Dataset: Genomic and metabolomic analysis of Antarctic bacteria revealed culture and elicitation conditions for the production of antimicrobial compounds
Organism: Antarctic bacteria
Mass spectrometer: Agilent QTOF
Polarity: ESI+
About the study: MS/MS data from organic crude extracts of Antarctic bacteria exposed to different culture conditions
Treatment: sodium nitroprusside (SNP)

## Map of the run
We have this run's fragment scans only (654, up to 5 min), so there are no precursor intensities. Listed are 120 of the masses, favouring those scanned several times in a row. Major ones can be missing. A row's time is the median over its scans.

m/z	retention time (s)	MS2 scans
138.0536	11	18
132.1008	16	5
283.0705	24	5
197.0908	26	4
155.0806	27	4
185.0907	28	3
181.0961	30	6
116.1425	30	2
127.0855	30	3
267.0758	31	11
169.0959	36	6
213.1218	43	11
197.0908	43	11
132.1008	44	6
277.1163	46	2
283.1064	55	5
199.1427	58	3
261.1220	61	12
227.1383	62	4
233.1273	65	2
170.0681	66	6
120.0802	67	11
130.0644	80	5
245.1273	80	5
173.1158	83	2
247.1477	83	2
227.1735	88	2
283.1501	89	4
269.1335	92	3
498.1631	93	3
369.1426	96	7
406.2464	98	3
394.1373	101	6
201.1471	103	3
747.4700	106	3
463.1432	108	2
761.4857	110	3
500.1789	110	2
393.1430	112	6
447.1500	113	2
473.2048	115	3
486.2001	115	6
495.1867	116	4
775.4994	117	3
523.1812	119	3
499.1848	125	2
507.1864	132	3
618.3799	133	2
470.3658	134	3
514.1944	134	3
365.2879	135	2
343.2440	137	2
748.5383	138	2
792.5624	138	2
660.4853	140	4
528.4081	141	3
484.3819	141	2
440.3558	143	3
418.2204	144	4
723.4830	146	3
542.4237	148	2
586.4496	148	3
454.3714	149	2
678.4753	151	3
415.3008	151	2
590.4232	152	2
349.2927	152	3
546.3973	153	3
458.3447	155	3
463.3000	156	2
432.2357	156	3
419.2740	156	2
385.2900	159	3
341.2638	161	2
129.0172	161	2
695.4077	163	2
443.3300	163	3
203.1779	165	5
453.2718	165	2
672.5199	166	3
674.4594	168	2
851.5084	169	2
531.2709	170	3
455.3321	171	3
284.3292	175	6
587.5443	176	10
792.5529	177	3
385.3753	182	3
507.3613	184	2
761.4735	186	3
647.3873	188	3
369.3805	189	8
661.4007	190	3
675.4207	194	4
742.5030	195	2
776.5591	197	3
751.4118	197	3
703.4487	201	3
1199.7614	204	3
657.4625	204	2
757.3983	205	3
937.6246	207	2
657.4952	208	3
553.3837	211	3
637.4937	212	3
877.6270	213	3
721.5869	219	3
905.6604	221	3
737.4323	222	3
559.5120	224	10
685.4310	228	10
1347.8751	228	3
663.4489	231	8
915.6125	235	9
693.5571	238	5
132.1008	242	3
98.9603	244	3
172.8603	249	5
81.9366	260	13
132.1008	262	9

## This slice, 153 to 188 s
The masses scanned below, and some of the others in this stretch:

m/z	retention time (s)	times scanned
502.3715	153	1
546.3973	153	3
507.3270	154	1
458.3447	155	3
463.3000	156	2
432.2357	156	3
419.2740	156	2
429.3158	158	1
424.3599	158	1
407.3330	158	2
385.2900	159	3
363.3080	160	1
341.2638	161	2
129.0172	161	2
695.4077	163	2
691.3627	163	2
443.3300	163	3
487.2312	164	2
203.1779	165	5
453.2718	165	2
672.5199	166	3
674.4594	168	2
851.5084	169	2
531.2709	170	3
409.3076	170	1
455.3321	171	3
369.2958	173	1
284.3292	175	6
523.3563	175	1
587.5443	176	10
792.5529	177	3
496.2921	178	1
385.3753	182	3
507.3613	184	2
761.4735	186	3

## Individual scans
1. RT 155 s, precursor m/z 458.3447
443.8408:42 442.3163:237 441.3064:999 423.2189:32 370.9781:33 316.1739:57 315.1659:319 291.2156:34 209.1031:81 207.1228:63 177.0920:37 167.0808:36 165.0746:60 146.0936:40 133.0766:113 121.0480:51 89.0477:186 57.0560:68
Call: Best ion formula, uncertain: C25H48NO6+. Another ion of the same compound would help confirm this.

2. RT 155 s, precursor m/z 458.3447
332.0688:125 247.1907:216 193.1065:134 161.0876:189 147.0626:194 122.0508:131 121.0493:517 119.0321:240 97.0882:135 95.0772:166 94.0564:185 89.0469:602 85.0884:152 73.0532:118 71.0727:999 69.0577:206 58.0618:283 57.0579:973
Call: Best ion formula, uncertain: C25H48NO6+. Another ion of the same compound would help confirm this.
Peaks:
- 119.0321 C4H7O4+
- 121.0493 C4H9O4+
- 193.1065 C8H17O5+
- 247.1907 C13H27O4+

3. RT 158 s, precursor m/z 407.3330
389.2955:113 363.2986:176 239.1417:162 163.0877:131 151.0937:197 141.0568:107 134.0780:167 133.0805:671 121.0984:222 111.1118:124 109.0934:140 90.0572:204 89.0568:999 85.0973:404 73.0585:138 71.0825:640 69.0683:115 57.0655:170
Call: C22H47O6+; most likely C22H46O6 as [M+H]+. No structure assigned. Some main peaks are unassigned, so the spectrum may be mixed.

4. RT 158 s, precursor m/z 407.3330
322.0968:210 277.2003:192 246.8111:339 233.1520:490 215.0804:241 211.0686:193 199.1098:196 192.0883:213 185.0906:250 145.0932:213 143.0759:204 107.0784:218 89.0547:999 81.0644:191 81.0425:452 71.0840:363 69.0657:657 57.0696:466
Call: Best ion formula, uncertain: C22H47O6+. A better scan would help confirm this. Some main peaks are unassigned, so the spectrum may be mixed.

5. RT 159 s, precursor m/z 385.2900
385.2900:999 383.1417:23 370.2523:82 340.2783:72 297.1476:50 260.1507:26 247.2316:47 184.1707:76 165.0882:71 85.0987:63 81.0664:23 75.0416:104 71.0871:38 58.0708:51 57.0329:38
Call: Composition C20H42NaO5+; not identified further. Another ion of the same compound would help confirm this.

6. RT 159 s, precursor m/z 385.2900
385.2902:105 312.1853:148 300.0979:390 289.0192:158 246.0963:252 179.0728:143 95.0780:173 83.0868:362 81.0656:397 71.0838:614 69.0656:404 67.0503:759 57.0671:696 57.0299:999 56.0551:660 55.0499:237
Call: Best ion formula, uncertain: C20H42NaO5+. Another ion of the same compound would help confirm this. Some main peaks are unassigned, so the spectrum may be mixed.

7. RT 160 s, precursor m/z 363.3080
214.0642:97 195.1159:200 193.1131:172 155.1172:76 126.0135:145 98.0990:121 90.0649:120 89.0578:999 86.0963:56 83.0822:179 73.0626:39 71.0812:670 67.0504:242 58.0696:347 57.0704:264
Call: [M+H]+ of C20H42O5; a weak lead is 3,6,9,12-Tetraoxatetracosan-1-ol, CCCCCCCCCCCCOCCOCCOCCOCCO or something close to it. Some main peaks are unassigned, so the spectrum may be mixed.

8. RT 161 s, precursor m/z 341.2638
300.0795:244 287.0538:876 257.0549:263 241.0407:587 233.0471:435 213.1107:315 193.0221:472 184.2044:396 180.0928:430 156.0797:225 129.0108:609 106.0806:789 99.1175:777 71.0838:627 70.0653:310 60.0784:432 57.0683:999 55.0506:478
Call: By mass alone: 99.1175 C7H15+, 71.0838 C5H11+, 70.0653 C4H8N+, 57.0683 C4H9+.

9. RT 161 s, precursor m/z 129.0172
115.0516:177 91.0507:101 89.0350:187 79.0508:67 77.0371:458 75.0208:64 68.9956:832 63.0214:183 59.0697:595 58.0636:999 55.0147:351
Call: Composition C5H5O4+; not identified further. A better scan would help confirm this. Some main peaks are unassigned, so the spectrum may be mixed.

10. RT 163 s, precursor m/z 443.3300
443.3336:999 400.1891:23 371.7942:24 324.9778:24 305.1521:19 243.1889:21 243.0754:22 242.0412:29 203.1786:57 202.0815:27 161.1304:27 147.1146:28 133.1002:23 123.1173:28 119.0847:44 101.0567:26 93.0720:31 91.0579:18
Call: Reads as siloxane background ion. A better scan would help confirm this.

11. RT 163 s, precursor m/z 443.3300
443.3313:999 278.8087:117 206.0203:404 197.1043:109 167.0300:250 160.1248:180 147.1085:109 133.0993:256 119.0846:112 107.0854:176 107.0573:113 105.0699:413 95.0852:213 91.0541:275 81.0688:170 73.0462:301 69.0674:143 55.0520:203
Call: Reads as siloxane background ion. A better scan would help confirm this.

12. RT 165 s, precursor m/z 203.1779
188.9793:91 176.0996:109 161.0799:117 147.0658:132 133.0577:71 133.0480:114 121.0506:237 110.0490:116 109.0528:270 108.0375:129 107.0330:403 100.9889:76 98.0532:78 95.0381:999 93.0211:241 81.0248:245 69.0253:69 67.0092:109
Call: Best ion formula, uncertain: C15H23+. A better scan would help confirm this. Some main peaks are unassigned, so the spectrum may be mixed.

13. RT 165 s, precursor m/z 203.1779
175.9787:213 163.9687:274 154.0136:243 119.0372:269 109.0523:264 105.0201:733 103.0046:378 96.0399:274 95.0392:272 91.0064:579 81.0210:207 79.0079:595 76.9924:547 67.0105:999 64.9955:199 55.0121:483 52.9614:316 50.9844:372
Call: Best ion formula, uncertain: C15H23+. A better scan would help confirm this. Some main peaks are unassigned, so the spectrum may be mixed.

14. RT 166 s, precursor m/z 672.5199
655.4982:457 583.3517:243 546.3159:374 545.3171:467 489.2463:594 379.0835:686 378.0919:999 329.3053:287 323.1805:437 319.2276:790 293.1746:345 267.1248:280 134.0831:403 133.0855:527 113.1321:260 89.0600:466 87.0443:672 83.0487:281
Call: Best ion formula, uncertain: C34H74NO11+. This spectrum alone may not be enough to confirm it.

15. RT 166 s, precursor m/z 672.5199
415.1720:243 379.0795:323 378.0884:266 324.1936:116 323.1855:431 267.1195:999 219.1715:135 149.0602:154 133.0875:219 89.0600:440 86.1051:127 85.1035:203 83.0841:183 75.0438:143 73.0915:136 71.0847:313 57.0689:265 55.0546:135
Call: By mass alone: 89.0600 C4H9O2+, 83.0841 C6H11+, 75.0438 C3H7O2+, 71.0847 C5H11+, 57.0689 C4H9+, 55.0546 C4H7+.

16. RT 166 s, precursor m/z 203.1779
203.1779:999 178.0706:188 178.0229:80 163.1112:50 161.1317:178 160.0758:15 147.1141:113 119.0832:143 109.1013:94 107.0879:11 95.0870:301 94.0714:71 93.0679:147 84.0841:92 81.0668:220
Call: Best ion formula, uncertain: C15H23+.

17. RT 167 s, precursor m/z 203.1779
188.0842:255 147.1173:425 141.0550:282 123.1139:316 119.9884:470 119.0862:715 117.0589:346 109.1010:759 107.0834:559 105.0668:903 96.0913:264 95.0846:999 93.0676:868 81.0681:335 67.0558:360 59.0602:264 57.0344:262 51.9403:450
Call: Composition C15H23+; not identified further. Some main peaks are unassigned, so the spectrum may be mixed.

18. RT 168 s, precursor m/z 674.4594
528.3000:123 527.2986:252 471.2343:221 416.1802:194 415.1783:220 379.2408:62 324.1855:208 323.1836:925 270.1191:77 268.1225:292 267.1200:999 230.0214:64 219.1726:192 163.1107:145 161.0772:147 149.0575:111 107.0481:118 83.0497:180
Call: [M+NH4]+ of C39H60O8, probably CC(C)(C)c1cc(CCC(=O)OCC(CO)(CO)COC(=O)CCc2cc(C(C)(C)C)c(O)c(C(C)(C)C)c2)cc(C(C)(C)C)c1O. Likely class: Benzene and substituted derivatives.
Peaks:
- 83.0497 C5H7O+
- 107.0481 C7H7O+ hydroxybenzyl
- 163.1107 C11H15O+
- 219.1726 C15H23O+ (*Cc1cc(C(C)(C)C)c(O)c(C(C)(C)C)c1)
- 267.1200 C14H19O5+
- 270.1191 C9H20NO8+
- 323.1836 C18H27O5+
Ranked candidates for C39H60O8 [M+NH4]+:
- CC(C)(C)c1cc(CCC(=O)OCC(CO)(CO)COC(=O)CCc2cc(C(C)(C)C)c(O)c(C(C)(C)C)c2)cc(C(C)(C)C)c1O (0.74)
- not listed (0.26)

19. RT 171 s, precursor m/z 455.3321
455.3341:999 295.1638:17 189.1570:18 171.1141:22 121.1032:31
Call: Best ion formula, uncertain: C24H48NaO6+. A better scan would help confirm this.

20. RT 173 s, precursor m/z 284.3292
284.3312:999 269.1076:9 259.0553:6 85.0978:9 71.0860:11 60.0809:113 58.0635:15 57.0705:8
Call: C19H42N+; most likely C19H42N as [M]+. No structure assigned. Likely class: Organonitrogen compounds.
Peaks:
- 57.0705 C4H9+
- 58.0635 C3H8N+
- 60.0809 C3H10N+
- 71.0860 C5H11+
- 284.3312 C19H42N+ precursor
Ranked candidates for C19H42N [M]+:
- cetrimonium, CCCCCCCCCCCCCCCC[N+](C)(C)C (0.17)
- not listed (0.83)

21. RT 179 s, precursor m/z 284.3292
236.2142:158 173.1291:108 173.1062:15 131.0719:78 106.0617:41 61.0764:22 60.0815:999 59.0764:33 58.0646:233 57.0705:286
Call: Likely cetrimonium, CCCCCCCCCCCCCCCC[N+](C)(C)C or a close isomer (C19H42N, [M]+). Likely class: Organonitrogen compounds.
Peaks:
- 57.0705 C4H9+
- 58.0646 C3H8N+
- 60.0815 C3H10N+

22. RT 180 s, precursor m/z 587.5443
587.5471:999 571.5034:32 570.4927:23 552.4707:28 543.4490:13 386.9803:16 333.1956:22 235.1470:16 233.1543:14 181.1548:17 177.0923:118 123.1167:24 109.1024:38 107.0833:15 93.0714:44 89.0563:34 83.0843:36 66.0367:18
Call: Best ion formula, uncertain: C36H72N2NaO2+. Another ion of the same compound would help confirm this.

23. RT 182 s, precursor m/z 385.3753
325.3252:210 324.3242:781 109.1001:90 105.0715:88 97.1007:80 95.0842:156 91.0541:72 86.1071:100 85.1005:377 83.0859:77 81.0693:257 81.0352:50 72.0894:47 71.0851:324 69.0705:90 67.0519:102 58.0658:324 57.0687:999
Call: Best ion formula, uncertain: C23H49N2O2+. A better scan would help confirm this.
Peaks:
- 57.0687 C4H9+
- 58.0658 C3H8N+
- 69.0705 C5H9+
- 71.0851 C5H11+
- 81.0693 C6H9+
- 83.0859 C6H11+
- 85.1005 C6H13+
- 91.0541 C7H7+
- 95.0842 C7H11+
- 97.1007 C7H13+
- 109.1001 C8H13+
- 324.3242 C21H42NO+ (C2H7NO lost)
Ranked candidates for C23H48N2O2 [M+H]+:
- N,N-dimethyl-3-(octadecanoylamino)propan-1-amine oxide, CCCCCCCCCCCCCCCCCC(=O)NCCC[N+](C)(C)[O-] (0.05)
- CC(C)CCCCCCCCCCCCCCC(=O)NCCC[N+](C)(C)[O-] (0.04)
- N-[3-(2-hydroxyethylamino)propyl]octadecanamide, CCCCCCCCCCCCCCCCCC(=O)NCCCNCCO (0.04)
- N-[2-(2-hydroxyethylamino)ethyl]nonadecanamide, CCCCCCCCCCCCCCCCCCC(=O)NCCNCCO (0.03)
- not listed (0.84)

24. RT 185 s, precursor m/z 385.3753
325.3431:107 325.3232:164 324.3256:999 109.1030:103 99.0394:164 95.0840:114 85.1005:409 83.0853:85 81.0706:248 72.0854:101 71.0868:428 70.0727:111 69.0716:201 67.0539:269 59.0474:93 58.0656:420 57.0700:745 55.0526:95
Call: Best ion formula, uncertain: C23H49N2O2+. A better scan would help confirm this.
Peaks:
- 55.0526 C4H7+
- 57.0700 C4H9+
- 58.0656 C3H8N+
- 59.0474 C3H7O+
- 67.0539 C5H7+
- 71.0868 C5H11+
- 81.0706 C6H9+
- 83.0853 C6H11+
- 85.1005 C6H13+
- 95.0840 C7H11+
- 324.3256 C21H42NO+ (C2H7NO lost)
- 325.3232 C20H41N2O+ (C3H8O lost)
- 325.3431 C22H45O+ (CH4N2O lost)
Ranked candidates for C23H48N2O2 [M+H]+:
- N,N-dimethyl-3-(octadecanoylamino)propan-1-amine oxide, CCCCCCCCCCCCCCCCCC(=O)NCCC[N+](C)(C)[O-] (0.05)
- CC(C)CCCCCCCCCCCCCCC(=O)NCCC[N+](C)(C)[O-] (0.04)
- N-[3-(2-hydroxyethylamino)propyl]octadecanamide, CCCCCCCCCCCCCCCCCC(=O)NCCCNCCO (0.04)
- N-[2-(2-hydroxyethylamino)ethyl]nonadecanamide, CCCCCCCCCCCCCCCCCCC(=O)NCCNCCO (0.03)
- not listed (0.84)

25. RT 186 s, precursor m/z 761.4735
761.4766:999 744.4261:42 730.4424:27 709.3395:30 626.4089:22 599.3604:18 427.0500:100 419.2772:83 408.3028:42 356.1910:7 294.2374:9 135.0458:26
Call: Best ion formula, uncertain: C41H70NaO11+. Another ion of the same compound would help confirm this.

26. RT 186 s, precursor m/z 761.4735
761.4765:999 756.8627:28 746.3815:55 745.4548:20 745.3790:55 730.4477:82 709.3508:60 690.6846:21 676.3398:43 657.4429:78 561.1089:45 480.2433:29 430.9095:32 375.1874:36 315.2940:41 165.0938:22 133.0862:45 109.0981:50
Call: Best ion formula, uncertain: C41H70NaO11+. Another ion of the same compound would help confirm this.

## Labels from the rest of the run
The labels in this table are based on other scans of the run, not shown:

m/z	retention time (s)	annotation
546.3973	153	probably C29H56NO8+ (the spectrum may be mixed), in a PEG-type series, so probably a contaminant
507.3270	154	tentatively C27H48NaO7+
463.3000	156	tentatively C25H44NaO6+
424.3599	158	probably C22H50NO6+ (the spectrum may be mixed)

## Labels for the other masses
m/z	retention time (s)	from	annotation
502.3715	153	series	likely an ethoxylated polymer, one of a series with steps of C2H4O
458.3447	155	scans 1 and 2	tentatively C25H48NO6+, in a PEG-type series, so probably a contaminant
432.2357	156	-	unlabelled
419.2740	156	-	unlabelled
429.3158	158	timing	probably [M+Na]+ of the molecule that gives 407.3330 (C22H46O6)
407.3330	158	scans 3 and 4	probably C22H46O6 [M+H]+ (the spectrum may be mixed)
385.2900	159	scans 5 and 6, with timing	probably [M+Na]+ of the molecule that gives 363.3080 (tentatively 3,6,9,12-Tetraoxatetracosan-1-ol or an isomer), usually a lab contaminant
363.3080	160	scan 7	tentatively 3,6,9,12-Tetraoxatetracosan-1-ol or an isomer, C20H42O5 [M+H]+ (the spectrum may be mixed), usually a lab contaminant
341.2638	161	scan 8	unlabelled
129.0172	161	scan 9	probably C5H5O4+ (the spectrum may be mixed)
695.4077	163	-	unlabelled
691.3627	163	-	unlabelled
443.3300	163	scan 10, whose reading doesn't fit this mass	unlabelled
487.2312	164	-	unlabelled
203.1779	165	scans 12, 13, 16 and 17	tentatively C15H23+ (the spectrum may be mixed)
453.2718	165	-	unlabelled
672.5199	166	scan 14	tentatively C34H74NO11+
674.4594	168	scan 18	likely CC(C)(C)c1cc(CCC(=O)OCC(CO)(CO)COC(=O)CCc2cc(C(C)(C)C)c(O)c(C(C)(C)C)c2)cc(C(C)(C)C)c1O, C39H60O8 [M+NH4]+, usually a lab contaminant
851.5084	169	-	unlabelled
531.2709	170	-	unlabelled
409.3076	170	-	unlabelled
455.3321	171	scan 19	tentatively C24H48NaO6+
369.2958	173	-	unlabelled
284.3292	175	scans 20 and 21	likely cetrimonium or an isomer, C19H42N [M]+, usually a lab contaminant
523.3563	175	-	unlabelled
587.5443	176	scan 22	tentatively C36H72N2NaO2+
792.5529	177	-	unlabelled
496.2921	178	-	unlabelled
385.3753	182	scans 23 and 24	tentatively C23H49N2O2+
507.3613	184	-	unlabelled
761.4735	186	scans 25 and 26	tentatively C41H70NaO11+

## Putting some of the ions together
- At 158 s, 2 masses probably come from one molecule, C22H46O6: 407.3330 [M+H]+ and 429.3158 [M+Na]+.
- At 160 s, 2 masses probably come from one molecule, tentatively 3,6,9,12-Tetraoxatetracosan-1-ol or an isomer (C20H42O5), usually a lab contaminant: 363.3080 [M+H]+ and 385.2900 [M+Na]+.